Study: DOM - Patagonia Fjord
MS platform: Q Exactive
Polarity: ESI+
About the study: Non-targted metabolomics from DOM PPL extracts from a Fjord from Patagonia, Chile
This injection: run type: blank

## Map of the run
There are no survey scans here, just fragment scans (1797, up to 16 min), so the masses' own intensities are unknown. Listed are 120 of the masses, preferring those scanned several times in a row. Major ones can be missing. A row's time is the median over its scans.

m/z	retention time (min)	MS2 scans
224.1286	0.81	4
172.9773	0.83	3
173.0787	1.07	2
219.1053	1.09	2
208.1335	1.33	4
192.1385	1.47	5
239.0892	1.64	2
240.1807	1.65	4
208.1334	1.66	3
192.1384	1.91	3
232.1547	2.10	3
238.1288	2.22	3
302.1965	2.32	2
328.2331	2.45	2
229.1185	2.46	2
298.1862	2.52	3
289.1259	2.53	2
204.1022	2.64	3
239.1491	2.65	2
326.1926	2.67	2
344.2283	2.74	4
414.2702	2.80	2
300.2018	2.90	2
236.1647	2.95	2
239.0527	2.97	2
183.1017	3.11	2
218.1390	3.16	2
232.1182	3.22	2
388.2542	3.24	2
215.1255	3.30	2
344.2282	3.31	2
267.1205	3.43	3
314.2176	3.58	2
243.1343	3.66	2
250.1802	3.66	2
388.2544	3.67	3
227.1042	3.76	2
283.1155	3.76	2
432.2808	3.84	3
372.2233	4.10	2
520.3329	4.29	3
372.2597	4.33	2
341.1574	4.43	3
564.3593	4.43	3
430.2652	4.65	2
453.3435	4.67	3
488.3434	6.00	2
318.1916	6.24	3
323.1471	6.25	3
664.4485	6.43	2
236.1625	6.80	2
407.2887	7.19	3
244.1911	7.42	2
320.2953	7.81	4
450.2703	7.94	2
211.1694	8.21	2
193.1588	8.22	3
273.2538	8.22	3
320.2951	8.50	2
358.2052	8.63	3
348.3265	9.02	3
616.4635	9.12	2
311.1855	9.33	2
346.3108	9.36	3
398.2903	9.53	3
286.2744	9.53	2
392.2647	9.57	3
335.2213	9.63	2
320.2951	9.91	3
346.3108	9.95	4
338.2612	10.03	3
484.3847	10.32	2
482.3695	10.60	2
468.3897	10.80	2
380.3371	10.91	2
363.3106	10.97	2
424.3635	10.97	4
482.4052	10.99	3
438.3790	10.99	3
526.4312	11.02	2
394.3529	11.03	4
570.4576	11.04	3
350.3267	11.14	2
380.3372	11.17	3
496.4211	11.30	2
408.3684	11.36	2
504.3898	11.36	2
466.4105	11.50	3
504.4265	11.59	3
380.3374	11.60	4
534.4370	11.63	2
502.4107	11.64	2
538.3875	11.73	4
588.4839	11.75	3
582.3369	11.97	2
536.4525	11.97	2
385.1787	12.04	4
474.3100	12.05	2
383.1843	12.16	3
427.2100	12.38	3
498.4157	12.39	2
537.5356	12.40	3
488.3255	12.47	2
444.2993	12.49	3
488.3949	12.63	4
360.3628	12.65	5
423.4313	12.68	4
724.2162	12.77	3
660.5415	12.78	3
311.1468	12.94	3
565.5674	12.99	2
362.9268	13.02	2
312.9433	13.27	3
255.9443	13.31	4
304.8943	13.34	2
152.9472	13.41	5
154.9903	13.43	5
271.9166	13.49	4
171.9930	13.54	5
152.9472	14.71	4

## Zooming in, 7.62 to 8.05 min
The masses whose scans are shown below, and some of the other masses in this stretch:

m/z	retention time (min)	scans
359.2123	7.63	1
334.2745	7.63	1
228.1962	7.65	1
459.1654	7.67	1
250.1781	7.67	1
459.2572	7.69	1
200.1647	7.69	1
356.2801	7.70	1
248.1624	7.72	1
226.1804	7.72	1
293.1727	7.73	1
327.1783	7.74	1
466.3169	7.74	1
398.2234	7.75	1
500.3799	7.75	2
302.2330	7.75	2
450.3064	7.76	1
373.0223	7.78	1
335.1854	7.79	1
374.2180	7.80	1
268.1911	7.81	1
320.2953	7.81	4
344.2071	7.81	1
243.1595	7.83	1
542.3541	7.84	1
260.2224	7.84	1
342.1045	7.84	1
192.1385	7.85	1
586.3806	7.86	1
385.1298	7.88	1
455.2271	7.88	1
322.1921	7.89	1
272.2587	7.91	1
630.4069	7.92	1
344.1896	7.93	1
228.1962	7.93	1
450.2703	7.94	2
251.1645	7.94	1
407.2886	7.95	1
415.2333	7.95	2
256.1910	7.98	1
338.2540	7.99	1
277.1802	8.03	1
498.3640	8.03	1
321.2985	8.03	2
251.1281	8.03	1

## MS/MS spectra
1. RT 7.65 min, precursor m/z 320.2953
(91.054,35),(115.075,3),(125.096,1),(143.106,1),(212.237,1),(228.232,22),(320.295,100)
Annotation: C21H38NO+; most likely C21H38NO as [M]+. No structure assigned. Estimated probability 0.92. Likely class: Benzene and substituted derivatives.
Peak assignments: 91.054 = C7H7+ | 228.232 = C14H30NO+ | 320.295 = precursor

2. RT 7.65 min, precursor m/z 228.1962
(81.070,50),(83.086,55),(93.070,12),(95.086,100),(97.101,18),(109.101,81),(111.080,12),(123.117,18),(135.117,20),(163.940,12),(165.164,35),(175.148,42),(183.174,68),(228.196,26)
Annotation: The ion is C13H26NO2+. Estimated probability 0.99.
Peak assignments: 81.070 = C6H9+ | 83.086 = C6H11+ | 93.070 = C7H9+ | 95.086 = C7H11+ | 97.101 = C7H13+ | 109.101 = C8H13+ | 111.080 = C7H11O+ | 123.117 = C9H15+ | 135.117 = C10H15+ | 165.164 = C12H21+ | 175.148 = C13H19+ | 183.174 = C12H23O+ | 228.196 = precursor

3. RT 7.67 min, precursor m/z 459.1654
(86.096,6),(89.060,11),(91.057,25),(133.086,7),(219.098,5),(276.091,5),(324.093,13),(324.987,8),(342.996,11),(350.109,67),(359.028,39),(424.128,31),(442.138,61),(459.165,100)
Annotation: Precursor loses NH3 to 442.138, H2O + NH3 to 424.128. Small ions: 133.086 C6H13O3+, 89.060 C4H9O2+, 86.096 C5H12N+.

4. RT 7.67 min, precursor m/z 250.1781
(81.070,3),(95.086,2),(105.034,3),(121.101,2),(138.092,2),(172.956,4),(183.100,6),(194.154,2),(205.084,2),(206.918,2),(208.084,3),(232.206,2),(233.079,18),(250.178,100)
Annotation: The ion is C13H25NNaO2+. Another ion of the same compound would help confirm this.

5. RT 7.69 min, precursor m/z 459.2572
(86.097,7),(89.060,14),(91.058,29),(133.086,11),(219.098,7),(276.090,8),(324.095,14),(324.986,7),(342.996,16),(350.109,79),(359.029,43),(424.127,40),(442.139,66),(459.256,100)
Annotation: Small ions: 133.086 C6H13O3+, 89.060 C4H9O2+, 86.097 C5H12N+.

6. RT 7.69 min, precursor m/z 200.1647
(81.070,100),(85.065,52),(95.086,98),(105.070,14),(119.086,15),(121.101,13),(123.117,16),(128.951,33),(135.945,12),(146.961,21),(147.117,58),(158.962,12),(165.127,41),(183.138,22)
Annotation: The ion is C11H22NO2+. Estimated probability 0.96.
Peak assignments: 81.070 = C6H9+ | 85.065 = C5H9O+ | 95.086 = C7H11+ | 105.070 = C8H9+ | 119.086 = C9H11+ | 121.101 = C9H13+ | 123.117 = C9H15+ | 147.117 = C11H15+ | 165.127 = C11H17O+ | 183.138 = C11H19O2+

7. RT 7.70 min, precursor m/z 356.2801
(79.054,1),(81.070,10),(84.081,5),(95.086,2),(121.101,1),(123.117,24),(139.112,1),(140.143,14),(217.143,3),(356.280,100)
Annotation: The ion is C20H38NO4+. Estimated probability 1.00. Likely class: Fatty Acyls.
Peak assignments: 81.070 = C6H9+ | 84.081 = C5H10N+ | 95.086 = C7H11+ | 121.101 = C9H13+ | 123.117 = C9H15+ | 139.112 = C9H15O+ | 140.143 = C9H18N+ | 217.143 = C11H21O4+ | 356.280 = precursor

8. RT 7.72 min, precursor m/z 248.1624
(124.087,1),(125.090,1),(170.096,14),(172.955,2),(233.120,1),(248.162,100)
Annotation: The ion is C13H23NNaO2+. Another ion of the same compound would help confirm this.

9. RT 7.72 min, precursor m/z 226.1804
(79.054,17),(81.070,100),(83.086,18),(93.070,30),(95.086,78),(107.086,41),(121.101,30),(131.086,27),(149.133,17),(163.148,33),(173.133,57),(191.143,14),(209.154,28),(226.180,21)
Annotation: The ion is C13H24NO2+. Estimated probability 1.00.
Peak assignments: 79.054 = C6H7+ | 81.070 = C6H9+ | 83.086 = C6H11+ | 93.070 = C7H9+ | 95.086 = C7H11+ | 107.086 = C8H11+ | 121.101 = C9H13+ | 131.086 = C10H11+ | 149.133 = C11H17+ | 163.148 = C12H19+ | 173.133 = C13H17+ | 191.143 = C13H19O+ | 209.154 = C13H21O2+ | 226.180 = precursor

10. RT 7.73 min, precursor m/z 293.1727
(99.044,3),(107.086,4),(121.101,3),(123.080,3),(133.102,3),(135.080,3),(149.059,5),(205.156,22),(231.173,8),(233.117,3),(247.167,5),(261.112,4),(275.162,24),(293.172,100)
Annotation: C15H26NaO4+; most likely C15H26O4 as [M+Na]+. No structure assigned. Estimated probability 0.77.
Peak assignments: 99.044 = C5H7O2+ | 107.086 = C8H11+ | 121.101 = C9H13+ | 123.080 = C8H11O+ | 133.102 = C10H13+ | 135.080 = C9H11O+ | 149.059 = C9H9O2+ | 205.156 = C12H22NaO+ | 231.173 = C14H24NaO+ | 247.167 = C14H24NaO2+ | 275.162 = C15H24NaO3+ | 293.172 = precursor

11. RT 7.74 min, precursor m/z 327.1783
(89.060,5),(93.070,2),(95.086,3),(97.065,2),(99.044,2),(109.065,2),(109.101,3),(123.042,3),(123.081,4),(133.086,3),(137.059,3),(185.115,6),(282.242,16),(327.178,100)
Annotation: Small ions: 133.086 C6H13O3+, 123.081 C8H11O+, 109.101 C8H13+, 109.065 C7H9O+, 99.044 C5H7O2+, 97.065 C6H9O+, 95.086 C7H11+, 93.070 C7H9+, 89.060 C4H9O2+.

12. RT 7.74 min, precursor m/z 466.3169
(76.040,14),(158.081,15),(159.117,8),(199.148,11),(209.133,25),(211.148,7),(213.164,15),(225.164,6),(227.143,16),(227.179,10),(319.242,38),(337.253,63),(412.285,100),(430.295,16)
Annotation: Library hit: glycocholic acid; C26H43NO6; [M+H]+; CC(CCC(O)=NCC(=O)O)C1CCC2C3C(O)CC4CC(O)CCC4(C)C3CC(O)C12C. Compound class: Lipids and lipid-like molecules > Steroids and steroid derivatives.
Peak assignments: 76.040 = C2H6NO2+ | 158.081 = C7H12NO3+ (piece *C(C)CCC(O)=NCC(=O)O) | 159.117 = C12H15+ | 199.148 = C15H19+ | 209.133 = C16H17+ | 211.148 = C16H19+ | 213.164 = C16H21+ | 225.164 = C17H21+ | 227.143 = C16H19O+ | 227.179 = C17H23+ | 319.242 = C24H31+ | 337.253 = C24H33O+ | 412.285 = C26H38NO3+ | 430.295 = C26H40NO4+

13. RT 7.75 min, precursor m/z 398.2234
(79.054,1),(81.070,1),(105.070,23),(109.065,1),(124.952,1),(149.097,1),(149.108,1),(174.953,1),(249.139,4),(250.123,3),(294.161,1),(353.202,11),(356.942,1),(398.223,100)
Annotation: Best ion formula, uncertain: C26H28N3O+. Estimated probability 0.58.
Peak assignments: 81.070 = C6H9+ | 105.070 = C8H9+ | 109.065 = C7H9O+ | 149.097 = C10H13O+ | 149.108 = C9H13N2+ | 249.139 = C17H17N2+ | 250.123 = C17H16NO+ | 294.161 = C18H20N3O+ | 353.202 = C25H25N2+ | 398.223 = precursor

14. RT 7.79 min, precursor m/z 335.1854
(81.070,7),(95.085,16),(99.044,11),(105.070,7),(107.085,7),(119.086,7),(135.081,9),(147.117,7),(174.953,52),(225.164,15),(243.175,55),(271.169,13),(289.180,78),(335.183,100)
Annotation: Precursor loses CH2O2 to 289.180, CH2O2 + H2O to 271.169. Small ions: 147.117 C11H15+, 135.081 C9H11O+, 119.086 C9H11+, 107.085 C8H11+, 105.070 C8H9+, 99.044 C5H7O2+, 95.085 C7H11+, 81.070 C6H9+.

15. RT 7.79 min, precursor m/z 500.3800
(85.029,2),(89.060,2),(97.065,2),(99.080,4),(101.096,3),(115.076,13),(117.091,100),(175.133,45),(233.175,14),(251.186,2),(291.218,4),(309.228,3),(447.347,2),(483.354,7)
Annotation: Likely PPG (8), CC(O)COC(C)COC(C)COC(C)COC(C)COC(C)COC(C)COC(C)CO (C24H50O9, [M+NH4]+). Estimated probability 0.77. Likely class: Organooxygen compounds.
Peak assignments: 115.076 = C6H11O2+ | 117.091 = C6H13O2+ | 175.133 = C9H19O3+ | 233.175 = C12H25O4+ | 483.354 = C24H51O9+
Chance of each structure for C24H50O9 [M+NH4]+: PPG (8), CC(O)COC(C)COC(C)COC(C)COC(C)COC(C)COC(C)COC(C)CO 0.77 | OCCCOCCCOCCCOCCCOCCCOCCCOCCCOCCCO 0.05 | CC(O)COC(C)COC(C)COC(C)COCC(C)OCC(C)OCC(C)OCC(C)O 0.04 | something else 0.14

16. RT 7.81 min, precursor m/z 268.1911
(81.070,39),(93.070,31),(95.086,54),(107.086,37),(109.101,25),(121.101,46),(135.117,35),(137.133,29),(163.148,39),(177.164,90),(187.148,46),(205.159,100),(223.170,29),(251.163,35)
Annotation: C15H26NO3+; most likely C15H22O3 as [M+NH4]+. No structure assigned. Estimated probability 0.92.
Peak assignments: 81.070 = C6H9+ | 93.070 = C7H9+ | 95.086 = C7H11+ | 107.086 = C8H11+ | 109.101 = C8H13+ | 121.101 = C9H13+ | 135.117 = C10H15+ | 137.133 = C10H17+ | 163.148 = C12H19+ | 177.164 = C13H21+ | 187.148 = C14H19+ | 205.159 = C14H21O+ | 223.170 = C14H23O2+ | 251.163 = C15H23O3+

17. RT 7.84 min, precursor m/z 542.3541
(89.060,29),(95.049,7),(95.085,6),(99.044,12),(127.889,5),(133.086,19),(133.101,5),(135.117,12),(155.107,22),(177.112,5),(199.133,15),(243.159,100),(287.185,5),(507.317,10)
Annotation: C25H52NO11+; most likely C25H48O11 as [M+NH4]+. No structure assigned. Estimated probability 0.95.
Peak assignments: 89.060 = C4H9O2+ | 95.049 = C6H7O+ | 95.085 = C7H11+ | 99.044 = C5H7O2+ | 133.086 = C6H13O3+ | 133.101 = C10H13+ | 135.117 = C10H15+ | 155.107 = C9H15O2+ | 177.112 = C8H17O4+ | 199.133 = C11H19O3+ | 243.159 = C13H23O4+ | 287.185 = C15H27O5+ | 507.317 = C25H47O10+
Chance of each structure for C25H48O11 [M+NH4]+: O=C(O)CCCCCCCCCC(=O)OCCOCCOCCOCCOCCOCCOCCO (in silico) 0.16 | something else 0.84

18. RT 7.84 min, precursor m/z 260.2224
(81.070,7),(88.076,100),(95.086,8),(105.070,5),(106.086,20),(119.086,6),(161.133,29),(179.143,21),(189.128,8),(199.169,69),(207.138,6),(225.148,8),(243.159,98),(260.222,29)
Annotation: C14H30NO3+; most likely C14H29NO3 as [M+H]+. No structure assigned. Estimated probability 0.92. Likely class: Fatty Acyls.
Peak assignments: 81.070 = C6H9+ | 88.076 = C4H10NO+ | 95.086 = C7H11+ | 105.070 = C8H9+ | 106.086 = C4H12NO2+ | 119.086 = C9H11+ | 161.133 = C12H17+ | 179.143 = C12H19O+ | 199.169 = C12H23O2+ | 260.222 = precursor
Chance of each structure for C14H29NO3 [M+H]+: N,N-bis(2-hydroxyethyl)decanamide, CCCCCCCCCC(=O)N(CCO)CCO 0.37 | 2-(2-hydroxyethylamino)ethyl decanoate, CCCCCCCCCC(=O)OCCNCCO 0.08 | something else 0.55

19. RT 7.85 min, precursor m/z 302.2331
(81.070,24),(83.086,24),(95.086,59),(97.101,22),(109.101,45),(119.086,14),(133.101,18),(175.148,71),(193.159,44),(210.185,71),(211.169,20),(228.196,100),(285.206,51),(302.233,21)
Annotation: The ion is C16H32NO4+. Estimated probability 0.93.
Peak assignments: 81.070 = C6H9+ | 83.086 = C6H11+ | 95.086 = C7H11+ | 97.101 = C7H13+ | 109.101 = C8H13+ | 119.086 = C9H11+ | 133.101 = C10H13+ | 175.148 = C13H19+ | 193.159 = C13H21O+ | 210.185 = C13H24NO+ | 211.169 = C13H23O2+ | 228.196 = C13H26NO2+ | 285.206 = C16H29O4+ | 302.233 = precursor

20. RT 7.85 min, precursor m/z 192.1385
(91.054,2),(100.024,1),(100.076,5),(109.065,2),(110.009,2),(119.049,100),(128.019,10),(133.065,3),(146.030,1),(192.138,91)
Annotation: The ion is C12H18NO+. Estimated probability 1.00. Likely class: Benzene and substituted derivatives.
Peak assignments: 100.076 = C5H10NO+ | 119.049 = C8H7O+ | 192.138 = precursor

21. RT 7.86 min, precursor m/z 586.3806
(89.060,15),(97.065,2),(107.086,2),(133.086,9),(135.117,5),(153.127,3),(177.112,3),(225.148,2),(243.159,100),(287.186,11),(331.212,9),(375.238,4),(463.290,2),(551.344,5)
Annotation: C27H56NO12+; most likely C27H52O12 as [M+NH4]+. No structure assigned. Estimated probability 0.95.
Peak assignments: 89.060 = C4H9O2+ | 133.086 = C6H13O3+ | 135.117 = C10H15+ | 243.159 = C13H23O4+ | 287.186 = C15H27O5+ | 551.344 = C27H51O11+
Chance of each structure for C27H52O12 [M+NH4]+: O=C(CCCCCCCCCC(=O)OCCOCCOCCOCCO)OCCOCCOCCOCCO (in silico) 0.15 | something else 0.85

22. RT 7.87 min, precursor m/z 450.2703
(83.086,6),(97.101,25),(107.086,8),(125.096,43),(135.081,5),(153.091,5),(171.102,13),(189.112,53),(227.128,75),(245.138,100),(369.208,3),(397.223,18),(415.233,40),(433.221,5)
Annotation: Best ion formula, uncertain: C21H40NO9+.
Peak assignments: 83.086 = C6H11+ | 97.101 = C7H13+ | 107.086 = C8H11+ | 125.096 = C8H13O+ | 135.081 = C9H11O+ | 153.091 = C9H13O2+ | 171.102 = C9H15O3+ | 189.112 = C9H17O4+ | 227.128 = C12H19O4+ | 245.138 = C12H21O5+ | 397.223 = C21H33O7+ | 415.233 = C21H35O8+

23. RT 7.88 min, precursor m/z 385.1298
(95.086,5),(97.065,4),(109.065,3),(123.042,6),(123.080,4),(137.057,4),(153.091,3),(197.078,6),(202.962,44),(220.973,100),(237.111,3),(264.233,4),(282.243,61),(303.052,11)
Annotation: Likely Dicyclohexyl sulfosuccinate, O=C(CC(C(=O)OC1CCCCC1)S(=O)(=O)O)OC1CCCCC1 (C16H26O7S, [M+Na]+). Estimated probability 0.79. Likely class: Fatty Acyls.
Peak assignments: 95.086 = C7H11+ | 97.065 = C6H9O+ | 123.042 = C5H8NaO2+ | 137.057 = C6H10NaO2+ | 197.078 = C8H14NaO4+ | 202.962 = C4H4NaO6S+ | 220.973 = C4H6NaO7S+ | 303.052 = C10H16NaO7S+
Chance of each structure for C16H26O7S [M+Na]+: Dicyclohexyl sulfosuccinate, O=C(CC(C(=O)OC1CCCCC1)S(=O)(=O)O)OC1CCCCC1 0.79 | something else 0.21

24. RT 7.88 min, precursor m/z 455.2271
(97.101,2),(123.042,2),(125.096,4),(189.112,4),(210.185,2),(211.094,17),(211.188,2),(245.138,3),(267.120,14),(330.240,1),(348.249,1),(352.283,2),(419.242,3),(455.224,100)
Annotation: Best ion formula, uncertain: C21H36NaO9+.
Peak assignments: 97.101 = C7H13+ | 123.042 = C5H8NaO2+ | 125.096 = C8H13O+ | 189.112 = C9H17O4+ | 211.094 = C9H16NaO4+ | 245.138 = C12H21O5+ | 267.120 = C12H20NaO5+ | 455.224 = precursor

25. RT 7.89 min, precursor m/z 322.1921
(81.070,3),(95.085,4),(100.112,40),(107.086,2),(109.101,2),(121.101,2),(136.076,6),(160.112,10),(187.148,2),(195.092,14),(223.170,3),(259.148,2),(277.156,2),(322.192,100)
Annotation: Small ions: 160.112 C11H14N+, 136.076 C8H10NO+, 100.112 C6H14N+, 95.085 C7H11+, 81.070 C6H9+. Candidate ion formulas, none certain: C20H24N3O+, score 0.24.

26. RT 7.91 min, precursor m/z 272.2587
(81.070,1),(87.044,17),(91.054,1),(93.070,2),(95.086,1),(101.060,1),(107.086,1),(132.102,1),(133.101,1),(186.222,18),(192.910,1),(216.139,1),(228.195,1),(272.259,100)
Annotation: [M]+ of C16H34NO2; probably 3-carboxypropyl-decyl-dimethylazanium, CCCCCCCCCC[N+](C)(C)CCCC(=O)O or a near isomer. Estimated probability 0.75. Likely class: Fatty Acyls.
Peak assignments: 81.070 = C6H9+ | 87.044 = C4H7O2+ | 91.054 = C7H7+ | 93.070 = C7H9+ | 95.086 = C7H11+ | 101.060 = C5H9O2+ | 132.102 = C6H14NO2+ | 186.222 = C12H28N+ | 272.259 = precursor

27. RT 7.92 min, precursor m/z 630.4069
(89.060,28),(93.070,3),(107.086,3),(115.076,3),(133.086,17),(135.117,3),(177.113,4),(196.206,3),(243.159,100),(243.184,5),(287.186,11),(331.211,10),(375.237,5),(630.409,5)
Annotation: C29H60NO13+; most likely C29H56O13 as [M+NH4]+. No structure assigned. Estimated probability 0.87.
Peak assignments: 89.060 = C4H9O2+ | 133.086 = C6H13O3+ | 243.159 = C13H23O4+ | 287.186 = C15H27O5+ | 331.211 = C17H31O6+ | 630.409 = precursor
Chance of each structure for C29H56O13 [M+NH4]+: O=C(O)CCCCCCCCCC(=O)OCCOCCOCCOCCOCCOCCOCCOCCOCCO (in silico) 0.09 | O=C(CCCCCCCCCC(=O)OCCOCCOCCOCCOCCO)OCCOCCOCCOCCO (in silico) 0.03 | something else 0.88

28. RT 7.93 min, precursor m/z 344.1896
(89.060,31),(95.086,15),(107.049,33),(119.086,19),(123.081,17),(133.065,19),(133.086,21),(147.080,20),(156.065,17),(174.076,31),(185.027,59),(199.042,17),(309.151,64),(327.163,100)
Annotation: Best ion formula, uncertain: C17H30NO4S+. Estimated probability 0.88.
Peak assignments: 95.086 = C7H11+ | 107.049 = C7H7O+ | 119.086 = C9H11+ | 123.081 = C8H11O+ | 133.065 = C9H9O+ | 147.080 = C10H11O+ | 156.065 = C7H10NO3+ | 174.076 = C7H12NO4+ | 185.027 = C8H9O3S+ | 199.042 = C9H11O3S+ | 309.151 = C17H25O3S+ | 327.163 = C17H27O4S+

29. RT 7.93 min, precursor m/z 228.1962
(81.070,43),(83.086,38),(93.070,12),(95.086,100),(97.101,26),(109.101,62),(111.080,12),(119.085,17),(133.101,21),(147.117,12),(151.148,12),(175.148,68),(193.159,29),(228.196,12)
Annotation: The ion is C13H26NO2+. Estimated probability 1.00. Likely class: Fatty Acyls.
Peak assignments: 81.070 = C6H9+ | 83.086 = C6H11+ | 93.070 = C7H9+ | 95.086 = C7H11+ | 97.101 = C7H13+ | 109.101 = C8H13+ | 111.080 = C7H11O+ | 119.085 = C9H11+ | 133.101 = C10H13+ | 147.117 = C11H15+ | 151.148 = C11H19+ | 175.148 = C13H19+ | 193.159 = C13H21O+ | 228.196 = precursor

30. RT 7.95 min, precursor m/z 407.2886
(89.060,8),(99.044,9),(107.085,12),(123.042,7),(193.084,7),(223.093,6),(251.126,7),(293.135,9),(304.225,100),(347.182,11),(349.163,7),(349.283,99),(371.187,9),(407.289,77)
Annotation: Small ions: 107.085 C8H11+, 99.044 C5H7O2+, 89.060 C4H9O2+.

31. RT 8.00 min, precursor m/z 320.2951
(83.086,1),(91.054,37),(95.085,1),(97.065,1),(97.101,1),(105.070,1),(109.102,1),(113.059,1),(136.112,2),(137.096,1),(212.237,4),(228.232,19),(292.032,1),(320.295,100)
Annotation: The ion is C21H38NO+. Estimated probability 1.00. Likely class: Benzene and substituted derivatives.
Peak assignments: 91.054 = C7H7+ | 136.112 = C9H14N+ | 212.237 = C14H30N+ | 228.232 = C14H30NO+ | 320.295 = precursor

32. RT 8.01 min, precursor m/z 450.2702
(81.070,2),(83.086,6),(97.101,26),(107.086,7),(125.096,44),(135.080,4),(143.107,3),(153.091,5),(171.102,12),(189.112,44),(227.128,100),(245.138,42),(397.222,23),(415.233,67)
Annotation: Best ion formula, uncertain: C21H40NO9+.
Peak assignments: 83.086 = C6H11+ | 97.101 = C7H13+ | 107.086 = C8H11+ | 125.096 = C8H13O+ | 135.080 = C9H11O+ | 153.091 = C9H13O2+ | 171.102 = C9H15O3+ | 189.112 = C9H17O4+ | 227.128 = C12H19O4+ | 245.138 = C12H21O5+ | 397.222 = C21H33O7+ | 415.233 = C21H35O8+

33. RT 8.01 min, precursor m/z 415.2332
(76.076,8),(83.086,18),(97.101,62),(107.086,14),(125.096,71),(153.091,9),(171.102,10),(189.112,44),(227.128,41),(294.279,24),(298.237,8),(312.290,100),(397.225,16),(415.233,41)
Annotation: C21H35O8+; most likely C21H34O8 as [M+H]+. No structure assigned. Estimated probability 0.76.
Peak assignments: 83.086 = C6H11+ | 97.101 = C7H13+ | 107.086 = C8H11+ | 125.096 = C8H13O+ | 153.091 = C9H13O2+ | 171.102 = C9H15O3+ | 189.112 = C9H17O4+ | 227.128 = C12H19O4+ | 415.233 = precursor

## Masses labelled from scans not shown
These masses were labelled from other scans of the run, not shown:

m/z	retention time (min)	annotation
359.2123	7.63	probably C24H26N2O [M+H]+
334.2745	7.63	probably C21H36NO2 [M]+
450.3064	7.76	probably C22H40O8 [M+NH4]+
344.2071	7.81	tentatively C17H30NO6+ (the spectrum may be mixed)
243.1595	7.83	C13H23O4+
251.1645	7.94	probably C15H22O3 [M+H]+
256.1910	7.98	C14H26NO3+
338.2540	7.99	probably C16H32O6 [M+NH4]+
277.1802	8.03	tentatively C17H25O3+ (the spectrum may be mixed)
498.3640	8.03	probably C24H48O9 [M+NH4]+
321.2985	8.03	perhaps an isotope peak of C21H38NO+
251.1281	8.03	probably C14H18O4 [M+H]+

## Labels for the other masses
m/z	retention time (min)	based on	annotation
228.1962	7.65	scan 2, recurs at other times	C13H26NO2+ (perhaps background, or a peak's tail)
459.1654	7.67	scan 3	unlabelled
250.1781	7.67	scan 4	probably C13H25NNaO2+
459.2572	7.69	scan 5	unlabelled
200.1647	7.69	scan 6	C11H22NO2+
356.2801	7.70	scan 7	C20H38NO4+
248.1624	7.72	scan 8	probably C13H23NNaO2+
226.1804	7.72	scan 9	C13H24NO2+
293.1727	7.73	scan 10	probably C15H26O4 [M+Na]+
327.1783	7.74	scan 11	unlabelled
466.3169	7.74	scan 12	putatively glycocholic acid, C26H43NO6 [M+H]+
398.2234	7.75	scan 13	tentatively C26H28N3O+
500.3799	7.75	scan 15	likely PPG (8), C24H50O9 [M+NH4]+, usually a lab contaminant
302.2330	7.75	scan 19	C16H32NO4+
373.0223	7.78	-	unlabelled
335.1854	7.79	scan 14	unlabelled
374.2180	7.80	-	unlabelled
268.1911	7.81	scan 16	probably C15H22O3 [M+NH4]+
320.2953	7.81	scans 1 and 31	probably C21H38NO [M]+
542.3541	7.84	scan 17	probably C25H48O11 [M+NH4]+
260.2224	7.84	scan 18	probably C14H29NO3 [M+H]+
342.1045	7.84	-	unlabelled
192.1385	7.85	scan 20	C12H18NO+
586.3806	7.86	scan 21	probably C27H52O12 [M+NH4]+
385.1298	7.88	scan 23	likely Dicyclohexyl sulfosuccinate, C16H26O7S [M+Na]+, usually a lab contaminant
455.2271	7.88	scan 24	tentatively C21H36NaO9+
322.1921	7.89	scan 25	unlabelled
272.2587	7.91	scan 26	likely 3-carboxypropyl-decyl-dimethylazanium or an isomer, C16H34NO2 [M]+, usually a lab contaminant
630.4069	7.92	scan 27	probably C29H56O13 [M+NH4]+
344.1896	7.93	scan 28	tentatively C17H30NO4S+
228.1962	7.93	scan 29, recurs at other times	C13H26NO2+ (perhaps background, or a peak's tail)
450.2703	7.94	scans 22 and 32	tentatively C21H40NO9+
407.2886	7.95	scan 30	unlabelled
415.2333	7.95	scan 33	probably C21H34O8 [M+H]+